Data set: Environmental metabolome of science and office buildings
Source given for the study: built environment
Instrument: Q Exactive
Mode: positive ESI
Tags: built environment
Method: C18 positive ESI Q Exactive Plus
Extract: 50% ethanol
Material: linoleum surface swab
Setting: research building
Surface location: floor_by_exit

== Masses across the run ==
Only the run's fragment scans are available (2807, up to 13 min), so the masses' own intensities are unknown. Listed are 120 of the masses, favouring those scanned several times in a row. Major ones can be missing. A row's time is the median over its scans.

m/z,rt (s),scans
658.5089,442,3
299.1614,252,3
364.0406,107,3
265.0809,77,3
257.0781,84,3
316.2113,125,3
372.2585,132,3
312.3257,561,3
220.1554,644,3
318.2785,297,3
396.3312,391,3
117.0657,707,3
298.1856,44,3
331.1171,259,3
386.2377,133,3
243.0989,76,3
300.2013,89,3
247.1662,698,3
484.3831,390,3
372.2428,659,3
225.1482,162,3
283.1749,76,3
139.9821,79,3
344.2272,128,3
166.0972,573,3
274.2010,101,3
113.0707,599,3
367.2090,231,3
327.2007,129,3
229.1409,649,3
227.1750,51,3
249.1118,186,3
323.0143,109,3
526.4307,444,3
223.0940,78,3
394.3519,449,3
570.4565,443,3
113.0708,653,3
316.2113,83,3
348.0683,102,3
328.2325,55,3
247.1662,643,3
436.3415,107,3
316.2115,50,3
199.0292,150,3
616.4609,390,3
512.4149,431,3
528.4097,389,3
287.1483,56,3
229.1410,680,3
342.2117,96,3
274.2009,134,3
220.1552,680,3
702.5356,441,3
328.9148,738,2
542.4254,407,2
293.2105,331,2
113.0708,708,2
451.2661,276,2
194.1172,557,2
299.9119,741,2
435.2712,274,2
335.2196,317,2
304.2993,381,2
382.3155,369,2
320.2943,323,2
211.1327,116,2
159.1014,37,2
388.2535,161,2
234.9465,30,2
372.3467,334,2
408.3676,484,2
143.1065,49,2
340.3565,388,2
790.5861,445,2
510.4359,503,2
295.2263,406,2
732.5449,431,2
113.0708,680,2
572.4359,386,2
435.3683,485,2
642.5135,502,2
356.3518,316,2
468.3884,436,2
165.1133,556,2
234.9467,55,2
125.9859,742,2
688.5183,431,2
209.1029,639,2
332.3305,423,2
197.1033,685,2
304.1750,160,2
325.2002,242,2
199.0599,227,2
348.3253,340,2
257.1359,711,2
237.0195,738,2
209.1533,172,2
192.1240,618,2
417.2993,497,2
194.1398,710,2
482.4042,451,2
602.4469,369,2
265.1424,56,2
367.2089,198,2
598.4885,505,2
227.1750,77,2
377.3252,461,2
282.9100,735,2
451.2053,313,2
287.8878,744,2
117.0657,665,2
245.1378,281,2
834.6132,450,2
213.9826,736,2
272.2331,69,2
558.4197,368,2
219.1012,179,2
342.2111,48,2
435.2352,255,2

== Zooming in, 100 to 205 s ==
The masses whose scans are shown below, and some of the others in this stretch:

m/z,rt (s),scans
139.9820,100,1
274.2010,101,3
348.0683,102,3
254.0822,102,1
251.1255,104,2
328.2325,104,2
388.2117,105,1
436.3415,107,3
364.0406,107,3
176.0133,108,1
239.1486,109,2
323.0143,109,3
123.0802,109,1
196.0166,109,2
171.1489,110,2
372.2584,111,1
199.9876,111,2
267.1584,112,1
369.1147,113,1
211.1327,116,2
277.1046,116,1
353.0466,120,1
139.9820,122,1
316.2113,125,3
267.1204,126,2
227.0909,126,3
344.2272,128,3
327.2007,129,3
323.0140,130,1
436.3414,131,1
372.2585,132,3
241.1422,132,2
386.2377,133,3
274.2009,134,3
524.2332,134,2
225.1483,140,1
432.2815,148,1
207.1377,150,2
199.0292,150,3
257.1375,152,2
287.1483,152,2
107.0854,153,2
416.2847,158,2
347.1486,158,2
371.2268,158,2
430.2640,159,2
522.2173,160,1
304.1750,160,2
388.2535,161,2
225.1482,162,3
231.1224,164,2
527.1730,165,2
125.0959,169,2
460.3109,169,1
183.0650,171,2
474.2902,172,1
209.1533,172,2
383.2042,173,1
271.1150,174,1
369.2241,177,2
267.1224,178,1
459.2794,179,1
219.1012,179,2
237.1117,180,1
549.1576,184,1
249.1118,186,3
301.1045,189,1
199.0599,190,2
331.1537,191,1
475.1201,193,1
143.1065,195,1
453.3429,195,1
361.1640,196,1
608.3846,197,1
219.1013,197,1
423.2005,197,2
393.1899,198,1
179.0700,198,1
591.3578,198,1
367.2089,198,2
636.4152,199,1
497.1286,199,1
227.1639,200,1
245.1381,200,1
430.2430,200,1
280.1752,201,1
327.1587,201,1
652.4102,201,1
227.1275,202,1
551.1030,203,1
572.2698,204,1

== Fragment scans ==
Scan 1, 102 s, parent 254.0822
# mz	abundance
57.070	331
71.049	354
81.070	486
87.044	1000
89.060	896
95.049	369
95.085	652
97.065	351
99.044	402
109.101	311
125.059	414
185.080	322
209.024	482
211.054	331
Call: Precursor loses C2H7N to 209.024. Low-mass fragments fit 99.044 C5H7O2+, 97.065 C6H9O+, 95.049 C6H7O+, 89.060 C4H9O2+, 87.044 C4H7O2+, 71.049 C4H7O+, 57.070 C4H9+. No formula scored well. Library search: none.

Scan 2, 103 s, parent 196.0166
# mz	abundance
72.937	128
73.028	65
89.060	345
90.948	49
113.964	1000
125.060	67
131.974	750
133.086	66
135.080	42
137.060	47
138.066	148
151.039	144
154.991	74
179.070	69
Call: Probably not a sample metabolite as such: iron adduct ion, FeC6H10N3O+. (p = 0.52)

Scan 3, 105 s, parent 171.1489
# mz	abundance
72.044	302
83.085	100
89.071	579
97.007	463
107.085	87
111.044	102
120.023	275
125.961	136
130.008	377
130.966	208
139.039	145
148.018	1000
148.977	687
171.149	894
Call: Ion formula C9H19N2O+; adduct and structure open. This scan alone may not settle the call. Much of the strong signal is not assigned to this ion.

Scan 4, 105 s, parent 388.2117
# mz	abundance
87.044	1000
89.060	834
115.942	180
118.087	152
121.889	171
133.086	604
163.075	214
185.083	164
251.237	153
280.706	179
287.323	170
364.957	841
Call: Ion formula probably C22H30NO5+. This scan alone may not settle the call. (p = 0.77).
Possible structures for C22H29NO5 [M+H]+ (probability): COc1cc(COCC(O)CN2CCc3ccccc3C2)cc(OC)c1OC: 18%; CCOC(=O)c1cc(C(C)(C)C)oc1CNC(=O)c1c(C)oc2c1CCCC2: 4%; something else: 78%
Fragment ions: m/z 87.044 C4H7O2+; m/z 118.087 C5H12NO2+; m/z 163.075 C10H11O2+; m/z 185.083 C12H11NO+•

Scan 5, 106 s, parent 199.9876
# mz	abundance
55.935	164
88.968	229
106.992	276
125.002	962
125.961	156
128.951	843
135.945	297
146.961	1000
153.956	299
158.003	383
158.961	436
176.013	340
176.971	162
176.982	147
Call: Probably not a sample metabolite as such: iron adduct ion, FeC5H8N2O3+. (p = 0.95)

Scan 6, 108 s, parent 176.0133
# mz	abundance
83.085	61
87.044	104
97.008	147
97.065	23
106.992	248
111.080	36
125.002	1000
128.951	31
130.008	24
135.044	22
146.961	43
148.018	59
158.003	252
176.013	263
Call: Precursor loses H2O to 158.003. No formula scored well. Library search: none.

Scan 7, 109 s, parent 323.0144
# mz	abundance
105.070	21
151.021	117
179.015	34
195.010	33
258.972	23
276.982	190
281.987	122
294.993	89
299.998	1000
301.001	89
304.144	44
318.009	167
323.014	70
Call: Probably not a sample metabolite as such: iron adduct ion, FeC12H15N2O3S+. (p = 0.56)

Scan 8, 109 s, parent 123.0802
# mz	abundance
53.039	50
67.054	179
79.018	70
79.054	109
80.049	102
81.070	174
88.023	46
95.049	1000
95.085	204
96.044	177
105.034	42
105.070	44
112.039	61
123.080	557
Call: Likely formula C8H10O ([M+H]+, ion C8H11O+). (p = 0.85).
Possible structures for C8H10O [M+H]+ (probability): 4-Ethylphenol, CCc1ccc(O)cc1: 6%; 2-Phenylethanol, OCCc1ccccc1: 3%; 2-Ethylphenol, CCc1ccccc1O: 3%; something else: 88%
Fragment ions: m/z 53.039 C4H5+ loss of C4H6O; m/z 67.054 C5H7+ loss of C3H4O; m/z 79.018 C5H3O+ loss of C3H8; m/z 79.054 C6H7+ loss of C2H4O; m/z 81.070 C6H9+ loss of C2H2O; m/z 95.049 C6H7O+ loss of C2H4; m/z 95.085 C7H11+ loss of CO; m/z 105.070 C8H9+ loss of H2O; m/z 123.080 C8H11O+ (precursor)

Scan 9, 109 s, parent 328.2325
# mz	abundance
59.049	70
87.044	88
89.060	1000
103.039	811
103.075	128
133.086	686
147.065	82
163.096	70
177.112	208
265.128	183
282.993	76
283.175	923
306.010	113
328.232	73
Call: Likely formula C14H30O7 ([M+NH4]+, ion C14H34NO7+). (p = 0.88). Likely class: Organooxygen compounds.
Possible structures for C14H30O7 [M+NH4]+ (probability): CCOCCOCCOCCOCCOCCOCCO: 21%; CCC(O)COCCOCCOCCOCCOCCO: 4%; something else: 75%
Fragment ions: m/z 59.049 C3H7O+; m/z 87.044 C4H7O2+; m/z 89.060 C4H9O2+; m/z 103.039 C4H7O3+; m/z 103.075 C5H11O2+; m/z 133.086 C6H13O3+; m/z 147.065 C6H11O4+; m/z 163.096 C7H15O4+; m/z 177.112 C8H17O4+; m/z 283.175 C12H27O7+ loss of C2H7N; m/z 328.232 C14H34NO7+ (precursor)

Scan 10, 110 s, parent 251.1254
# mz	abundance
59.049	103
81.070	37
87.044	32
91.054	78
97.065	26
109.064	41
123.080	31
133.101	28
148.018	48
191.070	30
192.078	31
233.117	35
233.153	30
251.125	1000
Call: Likely formula C12H20O4 ([M+Na]+, ion C12H20NaO4+). This scan alone may not settle the call. (p = 0.73).
Fragment ions: m/z 59.049 C3H7O+; m/z 81.070 C6H9+; m/z 87.044 C4H7O2+; m/z 91.054 C7H7+; m/z 97.065 C6H9O+; m/z 109.064 C7H9O+; m/z 123.080 C8H11O+; m/z 133.101 C10H13+; m/z 251.125 C12H20NaO4+ (precursor)

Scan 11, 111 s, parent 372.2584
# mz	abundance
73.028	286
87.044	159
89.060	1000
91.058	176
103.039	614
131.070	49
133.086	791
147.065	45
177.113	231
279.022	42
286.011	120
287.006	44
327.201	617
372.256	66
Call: Likely formula C16H34O8 ([M+NH4]+, ion C16H38NO8+). (p = 0.83).
Fragment ions: m/z 73.028 C3H5O2+; m/z 87.044 C4H7O2+; m/z 89.060 C4H9O2+; m/z 103.039 C4H7O3+; m/z 131.070 C6H11O3+; m/z 133.086 C6H13O3+; m/z 147.065 C6H11O4+; m/z 177.113 C8H17O4+; m/z 327.201 C14H31O8+ loss of C2H7N; m/z 372.256 C16H38NO8+ (precursor)

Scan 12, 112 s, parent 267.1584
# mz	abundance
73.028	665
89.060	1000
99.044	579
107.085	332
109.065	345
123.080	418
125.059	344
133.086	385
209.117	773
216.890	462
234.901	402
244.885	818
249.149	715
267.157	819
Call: Ion formula probably C15H23O4+. This scan alone may not settle the call. (p = 0.72).
Fragment ions: m/z 73.028 C3H5O2+; m/z 99.044 C5H7O2+; m/z 107.085 C8H11+; m/z 109.065 C7H9O+; m/z 123.080 C8H11O+; m/z 125.059 C7H9O2+; m/z 209.117 C12H17O3+ loss of C3H6O; m/z 249.149 C15H21O3+ loss of H2O; m/z 267.157 C15H23O4+ (precursor)

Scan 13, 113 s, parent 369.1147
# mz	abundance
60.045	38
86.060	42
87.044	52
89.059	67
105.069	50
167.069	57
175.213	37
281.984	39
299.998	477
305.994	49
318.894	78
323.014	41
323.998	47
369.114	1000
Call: Ion formula probably C15H22NaO9+. This scan alone may not settle the call.

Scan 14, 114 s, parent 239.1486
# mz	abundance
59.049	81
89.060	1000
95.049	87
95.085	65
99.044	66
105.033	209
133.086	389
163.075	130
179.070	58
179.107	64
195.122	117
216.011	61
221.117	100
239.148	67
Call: [M+H]+ of C10H22O6; a weak lead is pentaethylene glycol, OCCOCCOCCOCCOCCO or something close to it. (p = 0.70).
Possible structures for C10H22O6 [M+H]+ (probability): pentaethylene glycol, OCCOCCOCCOCCOCCO: 38%; something else: 62%
Fragment ions: m/z 59.049 C3H7O+; m/z 89.060 C4H9O2+; m/z 95.049 C6H7O+; m/z 95.085 C7H11+; m/z 99.044 C5H7O2+; m/z 105.033 C7H5O+; m/z 133.086 C6H13O3+; m/z 195.122 C8H19O5+ loss of C2H4O; m/z 239.148 C10H23O6+ (precursor)

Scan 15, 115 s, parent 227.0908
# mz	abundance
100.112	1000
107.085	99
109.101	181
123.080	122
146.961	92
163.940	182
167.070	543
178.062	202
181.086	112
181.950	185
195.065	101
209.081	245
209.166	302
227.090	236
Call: Likely formula C11H14O5 ([M+H]+, ion C11H15O5+).

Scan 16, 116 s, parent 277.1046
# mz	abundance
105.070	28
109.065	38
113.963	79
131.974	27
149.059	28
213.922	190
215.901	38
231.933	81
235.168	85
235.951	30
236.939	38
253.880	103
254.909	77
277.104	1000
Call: Ion formula probably C13H18NaO5+. This scan alone may not settle the call.

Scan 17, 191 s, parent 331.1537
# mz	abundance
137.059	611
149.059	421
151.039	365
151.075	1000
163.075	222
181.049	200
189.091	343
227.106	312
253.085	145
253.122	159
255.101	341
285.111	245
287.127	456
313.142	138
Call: Ion formula C19H23O5+; adduct and structure open. (p = 1.00).
Fragment ions: m/z 137.059 C8H9O2+; m/z 149.059 C9H9O2+; m/z 151.039 C8H7O3+; m/z 151.075 C9H11O2+; m/z 163.075 C10H11O2+; m/z 181.049 C9H9O4+; m/z 189.091 C12H13O2+; m/z 227.106 C15H15O2+; m/z 253.085 C16H13O3+; m/z 253.122 C17H17O2+ loss of C2H6O3; m/z 255.101 C16H15O3+ loss of C3H8O2; m/z 285.111 C17H17O4+ loss of C2H6O; m/z 287.127 C17H19O4+ loss of C2H4O; m/z 313.142 C19H21O4+ loss of H2O

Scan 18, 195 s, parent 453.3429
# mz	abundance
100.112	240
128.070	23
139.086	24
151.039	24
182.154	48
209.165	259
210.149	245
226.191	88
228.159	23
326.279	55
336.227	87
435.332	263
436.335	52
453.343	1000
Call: Ion formula C24H45N4O4+; adduct and structure open. (p = 1.00). Likely class: Lactams.
Fragment ions: m/z 100.112 C6H14N+; m/z 128.070 C6H10NO2+; m/z 139.086 C7H11N2O+; m/z 151.039 C8H7O3+; m/z 182.154 C11H20NO+; m/z 209.165 C12H21N2O+; m/z 210.149 C12H20NO2+; m/z 226.191 C12H24N3O+; m/z 228.159 C12H22NO3+; m/z 326.279 C18H36N3O2+; m/z 336.227 C18H30N3O3+; m/z 435.332 C24H43N4O3+ loss of H2O; m/z 453.343 C24H45N4O4+ (precursor)

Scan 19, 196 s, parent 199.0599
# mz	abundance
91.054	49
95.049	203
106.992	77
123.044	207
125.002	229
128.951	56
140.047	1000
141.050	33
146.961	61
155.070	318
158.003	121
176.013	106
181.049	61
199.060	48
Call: Likely formula C9H10O5 ([M+H]+, ion C9H11O5+). (p = 0.99).
Fragment ions: m/z 91.054 C7H7+; m/z 95.049 C6H7O+; m/z 123.044 C7H7O2+ loss of C2H4O3; m/z 140.047 C7H8O3+•; m/z 155.070 C8H11O3+ loss of CO2; m/z 181.049 C9H9O4+ loss of H2O; m/z 199.060 C9H11O5+ (precursor)

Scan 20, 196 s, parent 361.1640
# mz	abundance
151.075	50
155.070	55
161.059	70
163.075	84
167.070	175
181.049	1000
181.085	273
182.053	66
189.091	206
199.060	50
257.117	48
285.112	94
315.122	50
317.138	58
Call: Ion formula C20H25O6+; adduct and structure open. (p = 1.00).
Fragment ions: m/z 151.075 C9H11O2+; m/z 155.070 C8H11O3+; m/z 161.059 C10H9O2+; m/z 163.075 C10H11O2+; m/z 167.070 C9H11O3+; m/z 181.049 C9H9O4+; m/z 181.085 C10H13O3+; m/z 189.091 C12H13O2+; m/z 199.060 C9H11O5+; m/z 257.117 C16H17O3+; m/z 285.112 C17H17O4+ loss of C3H8O2; m/z 315.122 C18H19O5+ loss of C2H6O; m/z 317.138 C18H21O5+ loss of C2H4O

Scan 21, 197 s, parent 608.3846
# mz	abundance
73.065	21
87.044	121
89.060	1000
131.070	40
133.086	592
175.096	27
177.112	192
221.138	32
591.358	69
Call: [M+NH4]+ of HO-PEG13-OH (C26H54O14); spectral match. C(COCCOCCOCCOCCOCCOCCOCCOCCOCCOCCO)OCCOCCO.
Fragment ions: m/z 73.065 C4H9O+; m/z 87.044 C4H7O2+; m/z 89.060 C4H9O2+ (*CCOCCO); m/z 133.086 C6H13O3+ (*CCOCCOCCO); m/z 177.112 C8H17O4+ (*CCOCCOCCOCCO); m/z 221.138 C10H21O5+ (*CCOCCOCCOCCOCCO)

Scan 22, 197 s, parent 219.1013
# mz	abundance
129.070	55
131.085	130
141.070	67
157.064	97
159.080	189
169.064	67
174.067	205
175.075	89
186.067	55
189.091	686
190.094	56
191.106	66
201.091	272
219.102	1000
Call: Ion formula C13H15O3+; adduct and structure open. (p = 1.00).
Fragment ions: m/z 129.070 C10H9+ loss of C3H6O3; m/z 131.085 C10H11+ loss of C3H4O3; m/z 141.070 C11H9+ loss of C2H6O3; m/z 157.064 C11H9O+ loss of C2H6O2; m/z 159.080 C11H11O+ loss of C2H4O2; m/z 169.064 C12H9O+; m/z 174.067 C11H10O2+•; m/z 175.075 C11H11O2+ loss of C2H4O; m/z 189.091 C12H13O2+ loss of CH2O; m/z 191.106 C12H15O2+ loss of CO; m/z 201.091 C13H13O2+ loss of H2O; m/z 219.102 C13H15O3+ (precursor)

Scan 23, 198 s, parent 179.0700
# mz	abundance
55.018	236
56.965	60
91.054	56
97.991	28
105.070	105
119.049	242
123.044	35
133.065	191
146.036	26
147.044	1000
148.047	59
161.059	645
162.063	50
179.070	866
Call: [M+H]+, C10H10O3, COc1cc(C=CC=O)ccc1O, Coniferyl aldehyde [level 2].
Fragment ions: m/z 55.018 C3H3O+; m/z 91.054 C7H7+ benzyl/tropylium; m/z 105.070 C8H9+ loss of C2H2O3; m/z 119.049 C8H7O+ loss of C2H4O2; m/z 123.044 C7H7O2+ (*c1ccc(O)c(OC)c1); m/z 133.065 C9H9O+ loss of CH2O2; m/z 147.044 C9H7O2+ coumaroyl acylium; m/z 161.059 C10H9O2+ loss of H2O; m/z 179.070 C10H11O3+ (precursor)

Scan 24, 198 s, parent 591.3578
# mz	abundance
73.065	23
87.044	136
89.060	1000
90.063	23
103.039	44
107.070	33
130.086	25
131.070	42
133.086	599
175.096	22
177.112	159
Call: Appears at about the same time as scan 21, and together they fit one molecule, C26H54O14, as [M+NH4]+ there and [M+H]+ here. Level 2: HO-PEG13-OH | C26H54O14 | [M+H]+ | C(COCCOCCOCCOCCO)OCCOCCOCCOCCOCCOCCOCCOCCO.
Fragment ions: m/z 87.044 C4H7O2+; m/z 89.060 C4H9O2+ (*CCOCCO); m/z 131.070 C6H11O3+; m/z 133.086 C6H13O3+ (*CCOCCOCCO); m/z 175.096 C8H15O4+; m/z 177.112 C8H17O4+ (*CCOCCOCCOCCO)

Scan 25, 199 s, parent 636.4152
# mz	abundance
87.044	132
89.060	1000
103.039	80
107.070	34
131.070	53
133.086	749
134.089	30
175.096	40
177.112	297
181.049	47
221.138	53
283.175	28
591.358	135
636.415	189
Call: Likely formula C28H58O14 ([M+NH4]+, ion C28H62NO14+). (p = 0.93). Likely class: Organooxygen compounds.
Possible structures for C28H58O14 [M+NH4]+ (probability): CCOCCOCCOCCOCCOCCOCCOCCOCCOCCOCCOCCOCCOCCO: 19%; OCCOCCOCCOCCOCCOCCOCCCCOCCOCCOCCOCCOCCOCCO (in silico): 13%; something else: 68%
Fragment ions: m/z 87.044 C4H7O2+; m/z 89.060 C4H9O2+; m/z 103.039 C4H7O3+; m/z 131.070 C6H11O3+; m/z 133.086 C6H13O3+; m/z 177.112 C8H17O4+; m/z 181.049 C9H9O4+; m/z 221.138 C10H21O5+; m/z 591.358 C26H55O14+ loss of C2H7N; m/z 636.415 C28H62NO14+ (precursor)

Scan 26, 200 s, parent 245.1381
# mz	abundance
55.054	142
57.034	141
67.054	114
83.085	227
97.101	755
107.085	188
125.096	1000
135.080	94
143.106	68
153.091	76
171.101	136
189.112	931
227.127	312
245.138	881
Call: Ion formula C12H21O5+; adduct and structure open. (p = 1.00).
Fragment ions: m/z 55.054 C4H7+; m/z 57.034 C3H5O+; m/z 67.054 C5H7+; m/z 83.085 C6H11+; m/z 97.101 C7H13+; m/z 107.085 C8H11+; m/z 125.096 C8H13O+; m/z 135.080 C9H11O+; m/z 143.106 C8H15O2+; m/z 153.091 C9H13O2+ loss of C3H8O3; m/z 171.101 C9H15O3+ loss of C3H6O2; m/z 189.112 C9H17O4+ loss of C3H4O; m/z 227.127 C12H19O4+ loss of H2O; m/z 245.138 C12H21O5+ (precursor)

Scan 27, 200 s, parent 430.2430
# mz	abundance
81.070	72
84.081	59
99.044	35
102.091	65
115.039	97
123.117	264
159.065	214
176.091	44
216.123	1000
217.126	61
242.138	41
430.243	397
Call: Ion formula C21H36NO8+; adduct and structure open. (p = 0.99).
Fragment ions: m/z 81.070 C6H9+; m/z 84.081 C5H10N+; m/z 102.091 C5H12NO+; m/z 115.039 C5H7O3+; m/z 123.117 C9H15+; m/z 159.065 C7H11O4+; m/z 176.091 C7H14NO4+; m/z 216.123 C10H18NO4+; m/z 242.138 C12H20NO4+; m/z 430.243 C21H36NO8+ (precursor)

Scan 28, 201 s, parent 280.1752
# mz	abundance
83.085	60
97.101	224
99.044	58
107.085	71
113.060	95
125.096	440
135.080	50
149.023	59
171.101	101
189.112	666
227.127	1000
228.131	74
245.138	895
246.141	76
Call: Likely formula C12H22O6 ([M+NH4]+, ion C12H26NO6+). (p = 0.99).
Fragment ions: m/z 83.085 C6H11+; m/z 97.101 C7H13+; m/z 99.044 C5H7O2+; m/z 107.085 C8H11+; m/z 113.060 C6H9O2+; m/z 125.096 C8H13O+; m/z 135.080 C9H11O+; m/z 171.101 C9H15O3+; m/z 189.112 C9H17O4+ loss of C3H9NO2; m/z 227.127 C12H19O4+ loss of 2 H2O + NH3; m/z 245.138 C12H21O5+ loss of H2O + NH3

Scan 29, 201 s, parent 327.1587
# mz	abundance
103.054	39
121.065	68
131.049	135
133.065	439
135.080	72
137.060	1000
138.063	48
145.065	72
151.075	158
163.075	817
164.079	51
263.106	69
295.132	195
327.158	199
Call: Ion formula C20H23O4+; adduct and structure open. (p = 1.00).
Fragment ions: m/z 121.065 C8H9O+; m/z 131.049 C9H7O+; m/z 133.065 C9H9O+; m/z 135.080 C9H11O+; m/z 137.060 C8H9O2+; m/z 145.065 C10H9O+; m/z 151.075 C9H11O2+; m/z 163.075 C10H11O2+; m/z 263.106 C18H15O2+; m/z 295.132 C19H19O3+ loss of CH4O; m/z 327.158 C20H23O4+ (precursor)

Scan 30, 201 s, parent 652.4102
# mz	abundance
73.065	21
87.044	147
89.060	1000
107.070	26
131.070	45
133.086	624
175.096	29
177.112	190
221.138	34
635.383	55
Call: [M+NH4]+ of C28H58O15. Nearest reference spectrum HO-PEG14-OH, OCCOCCOCCOCCOCCOCCOCCOCCOCCOCCOCCOCCOCCOCCO; the fit is partial, so an isomer is as likely.
Fragment ions: m/z 73.065 C4H9O+; m/z 87.044 C4H7O2+; m/z 89.060 C4H9O2+; m/z 131.070 C6H11O3+; m/z 133.086 C6H13O3+; m/z 175.096 C8H15O4+; m/z 177.112 C8H17O4+; m/z 221.138 C10H21O5+

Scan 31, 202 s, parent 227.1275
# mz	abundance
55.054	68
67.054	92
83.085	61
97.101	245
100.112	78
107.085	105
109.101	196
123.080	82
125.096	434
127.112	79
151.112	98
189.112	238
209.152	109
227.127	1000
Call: Comes out with scan 28, and together they fit one molecule, C12H22O6, as [M+NH4]+ there and [M+H-2H2O]+ here. So this ion is probably C12H19O4+.
Fragment ions: m/z 55.054 C4H7+; m/z 67.054 C5H7+; m/z 83.085 C6H11+; m/z 97.101 C7H13+; m/z 107.085 C8H11+; m/z 109.101 C8H13+; m/z 123.080 C8H11O+; m/z 125.096 C8H13O+; m/z 127.112 C8H15O+; m/z 151.112 C10H15O+ loss of C2H4O3; m/z 189.112 C9H17O4+ loss of C3H2; m/z 227.127 C12H19O4+ (precursor)

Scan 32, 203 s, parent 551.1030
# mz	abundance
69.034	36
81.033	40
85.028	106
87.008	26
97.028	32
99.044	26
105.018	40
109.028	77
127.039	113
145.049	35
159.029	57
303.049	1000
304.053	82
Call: Neutral formula C24H22O15 ([M+H]+); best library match Quercetin 3-O-malonylglucoside, SMILES O=C(O)CC(=O)OCC1OC(Oc2c(-c3ccc(O)c(O)c3)oc3cc(O)cc(O)c3c2=O)C(O)C(O)C1O. Isomers are not excluded.
Fragment ions: m/z 69.034 C4H5O+; m/z 81.033 C5H5O+; m/z 85.028 C4H5O2+; m/z 87.008 C3H3O3+; m/z 97.028 C5H5O2+; m/z 99.044 C5H7O2+; m/z 105.018 C3H5O4+; m/z 109.028 C6H5O2+; m/z 127.039 C6H7O3+; m/z 145.049 C6H9O4+; m/z 159.029 C6H7O5+; m/z 303.049 C15H11O7+

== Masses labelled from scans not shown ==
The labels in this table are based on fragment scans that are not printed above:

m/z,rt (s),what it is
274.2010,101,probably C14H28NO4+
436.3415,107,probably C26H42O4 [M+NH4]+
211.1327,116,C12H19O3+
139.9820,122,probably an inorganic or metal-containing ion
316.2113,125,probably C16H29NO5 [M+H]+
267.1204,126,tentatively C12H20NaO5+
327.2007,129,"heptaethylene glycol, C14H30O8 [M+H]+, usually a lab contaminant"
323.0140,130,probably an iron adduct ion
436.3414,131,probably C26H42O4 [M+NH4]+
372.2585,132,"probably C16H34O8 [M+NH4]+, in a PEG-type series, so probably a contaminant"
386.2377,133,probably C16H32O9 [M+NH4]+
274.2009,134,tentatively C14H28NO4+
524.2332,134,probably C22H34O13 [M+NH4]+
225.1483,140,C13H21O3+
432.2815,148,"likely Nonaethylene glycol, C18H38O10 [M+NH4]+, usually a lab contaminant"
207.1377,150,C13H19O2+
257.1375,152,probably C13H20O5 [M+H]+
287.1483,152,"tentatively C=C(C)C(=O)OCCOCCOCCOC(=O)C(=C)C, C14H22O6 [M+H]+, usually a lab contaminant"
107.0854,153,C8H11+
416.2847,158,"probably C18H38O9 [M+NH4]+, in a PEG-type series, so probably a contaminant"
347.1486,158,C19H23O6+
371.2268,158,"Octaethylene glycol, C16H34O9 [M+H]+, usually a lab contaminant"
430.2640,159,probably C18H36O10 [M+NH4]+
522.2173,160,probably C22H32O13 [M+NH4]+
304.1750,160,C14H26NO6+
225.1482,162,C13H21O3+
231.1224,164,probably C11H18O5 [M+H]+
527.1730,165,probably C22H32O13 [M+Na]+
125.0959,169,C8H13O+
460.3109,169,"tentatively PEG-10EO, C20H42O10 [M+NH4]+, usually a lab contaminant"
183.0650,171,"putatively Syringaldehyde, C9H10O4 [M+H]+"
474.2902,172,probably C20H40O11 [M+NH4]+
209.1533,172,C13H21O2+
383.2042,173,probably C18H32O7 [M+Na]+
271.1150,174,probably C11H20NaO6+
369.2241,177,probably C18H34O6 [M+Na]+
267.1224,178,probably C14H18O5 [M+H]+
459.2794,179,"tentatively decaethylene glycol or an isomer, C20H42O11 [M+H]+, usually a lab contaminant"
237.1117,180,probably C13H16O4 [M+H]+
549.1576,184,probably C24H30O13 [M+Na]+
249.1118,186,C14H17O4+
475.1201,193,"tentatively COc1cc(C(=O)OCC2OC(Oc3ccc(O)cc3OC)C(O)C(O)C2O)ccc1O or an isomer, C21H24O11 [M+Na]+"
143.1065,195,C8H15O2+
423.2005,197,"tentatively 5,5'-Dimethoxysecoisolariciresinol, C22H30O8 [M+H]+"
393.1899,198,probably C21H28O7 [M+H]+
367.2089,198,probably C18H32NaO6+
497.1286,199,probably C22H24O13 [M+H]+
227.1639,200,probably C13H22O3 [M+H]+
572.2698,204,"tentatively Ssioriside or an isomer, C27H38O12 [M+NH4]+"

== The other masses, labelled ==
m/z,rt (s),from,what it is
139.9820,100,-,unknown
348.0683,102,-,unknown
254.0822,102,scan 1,unknown
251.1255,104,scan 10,probably C12H20O4 [M+Na]+
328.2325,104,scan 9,probably C14H30O7 [M+NH4]+
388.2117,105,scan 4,tentatively C22H30NO5+
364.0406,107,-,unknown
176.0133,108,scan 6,unknown
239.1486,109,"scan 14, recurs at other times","tentatively pentaethylene glycol or an isomer, C10H22O6 [M+H]+, usually a lab contaminant (perhaps background, or a peak's tail)"
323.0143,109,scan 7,probably an iron adduct ion
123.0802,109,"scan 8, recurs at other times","probably C8H10O [M+H]+ (perhaps background, or a peak's tail)"
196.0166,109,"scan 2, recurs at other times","probably an iron adduct ion (perhaps background, or a peak's tail)"
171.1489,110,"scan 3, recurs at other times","probably C9H19N2O+ (the spectrum may be mixed) (perhaps background, or a peak's tail)"
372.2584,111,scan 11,probably C16H34O8 [M+NH4]+
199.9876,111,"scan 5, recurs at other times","probably an iron adduct ion (perhaps background, or a peak's tail)"
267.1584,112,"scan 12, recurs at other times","tentatively C15H23O4+ (perhaps background, or a peak's tail)"
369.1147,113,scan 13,tentatively C15H22NaO9+
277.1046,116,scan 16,tentatively C13H18NaO5+
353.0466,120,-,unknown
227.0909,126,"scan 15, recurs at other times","probably C11H14O5 [M+H]+ (perhaps background, or a peak's tail)"
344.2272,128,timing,"probably [M+NH4]+ of the molecule that gives 327.2007 (heptaethylene glycol), usually a lab contaminant"
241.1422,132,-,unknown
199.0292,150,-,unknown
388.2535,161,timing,"probably [M+NH4]+ of the molecule that gives 371.2268 (Octaethylene glycol), usually a lab contaminant"
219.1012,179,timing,probably [M+H-H2O]+ of the molecule that gives 237.1117 (C13H16O4)
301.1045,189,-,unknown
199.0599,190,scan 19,probably C9H10O5 [M+H]+
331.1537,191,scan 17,C19H23O5+
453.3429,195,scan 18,C24H45N4O4+
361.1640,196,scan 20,C20H25O6+
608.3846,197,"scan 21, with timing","probably [M+NH4]+ of the molecule that gives 591.3578 (putatively HO-PEG13-OH), usually a lab contaminant"
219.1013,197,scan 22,C13H15O3+
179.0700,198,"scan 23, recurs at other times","putatively Coniferyl aldehyde, C10H10O3 [M+H]+ (perhaps background, or a peak's tail)"
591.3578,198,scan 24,"putatively HO-PEG13-OH, C26H54O14 [M+H]+, usually a lab contaminant"
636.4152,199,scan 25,"probably C28H58O14 [M+NH4]+, in a PEG-type series, so probably a contaminant"
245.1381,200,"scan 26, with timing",probably [M+H-H2O]+ of the molecule that gives 280.1752 (C12H22O6)
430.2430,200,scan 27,C21H36NO8+
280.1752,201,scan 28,probably C12H22O6 [M+NH4]+
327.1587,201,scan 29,C20H23O4+
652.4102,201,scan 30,"tentatively HO-PEG14-OH or an isomer, C28H58O15 [M+NH4]+, usually a lab contaminant"
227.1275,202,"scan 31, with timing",probably [M+H-2H2O]+ of the molecule that gives 280.1752 (C12H22O6)
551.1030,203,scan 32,"putatively Quercetin 3-O-malonylglucoside or an isomer, C24H22O15 [M+H]+"

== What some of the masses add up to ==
- At 129 s, 2 masses probably come from one molecule, heptaethylene glycol (C14H30O8), usually a lab contaminant: 327.2007 [M+H]+ and 344.2272 [M+NH4]+.
- At 158 s, 2 masses probably come from one molecule, Octaethylene glycol (C16H34O9), usually a lab contaminant: 371.2268 [M+H]+ and 388.2535 [M+NH4]+.
- At 180 s, 2 masses probably come from one molecule, C13H16O4: 237.1117 [M+H]+ and 219.1012 [M+H-H2O]+.
- At 198 s, 2 masses probably come from one molecule, putatively HO-PEG13-OH (C26H54O14), usually a lab contaminant: 591.3578 [M+H]+ and 608.3846 [M+NH4]+.
- At 201 s, 3 masses probably come from one molecule, C12H22O6: 280.1752 [M+NH4]+, 245.1381 [M+H-H2O]+ and 227.1275 [M+H-2H2O]+.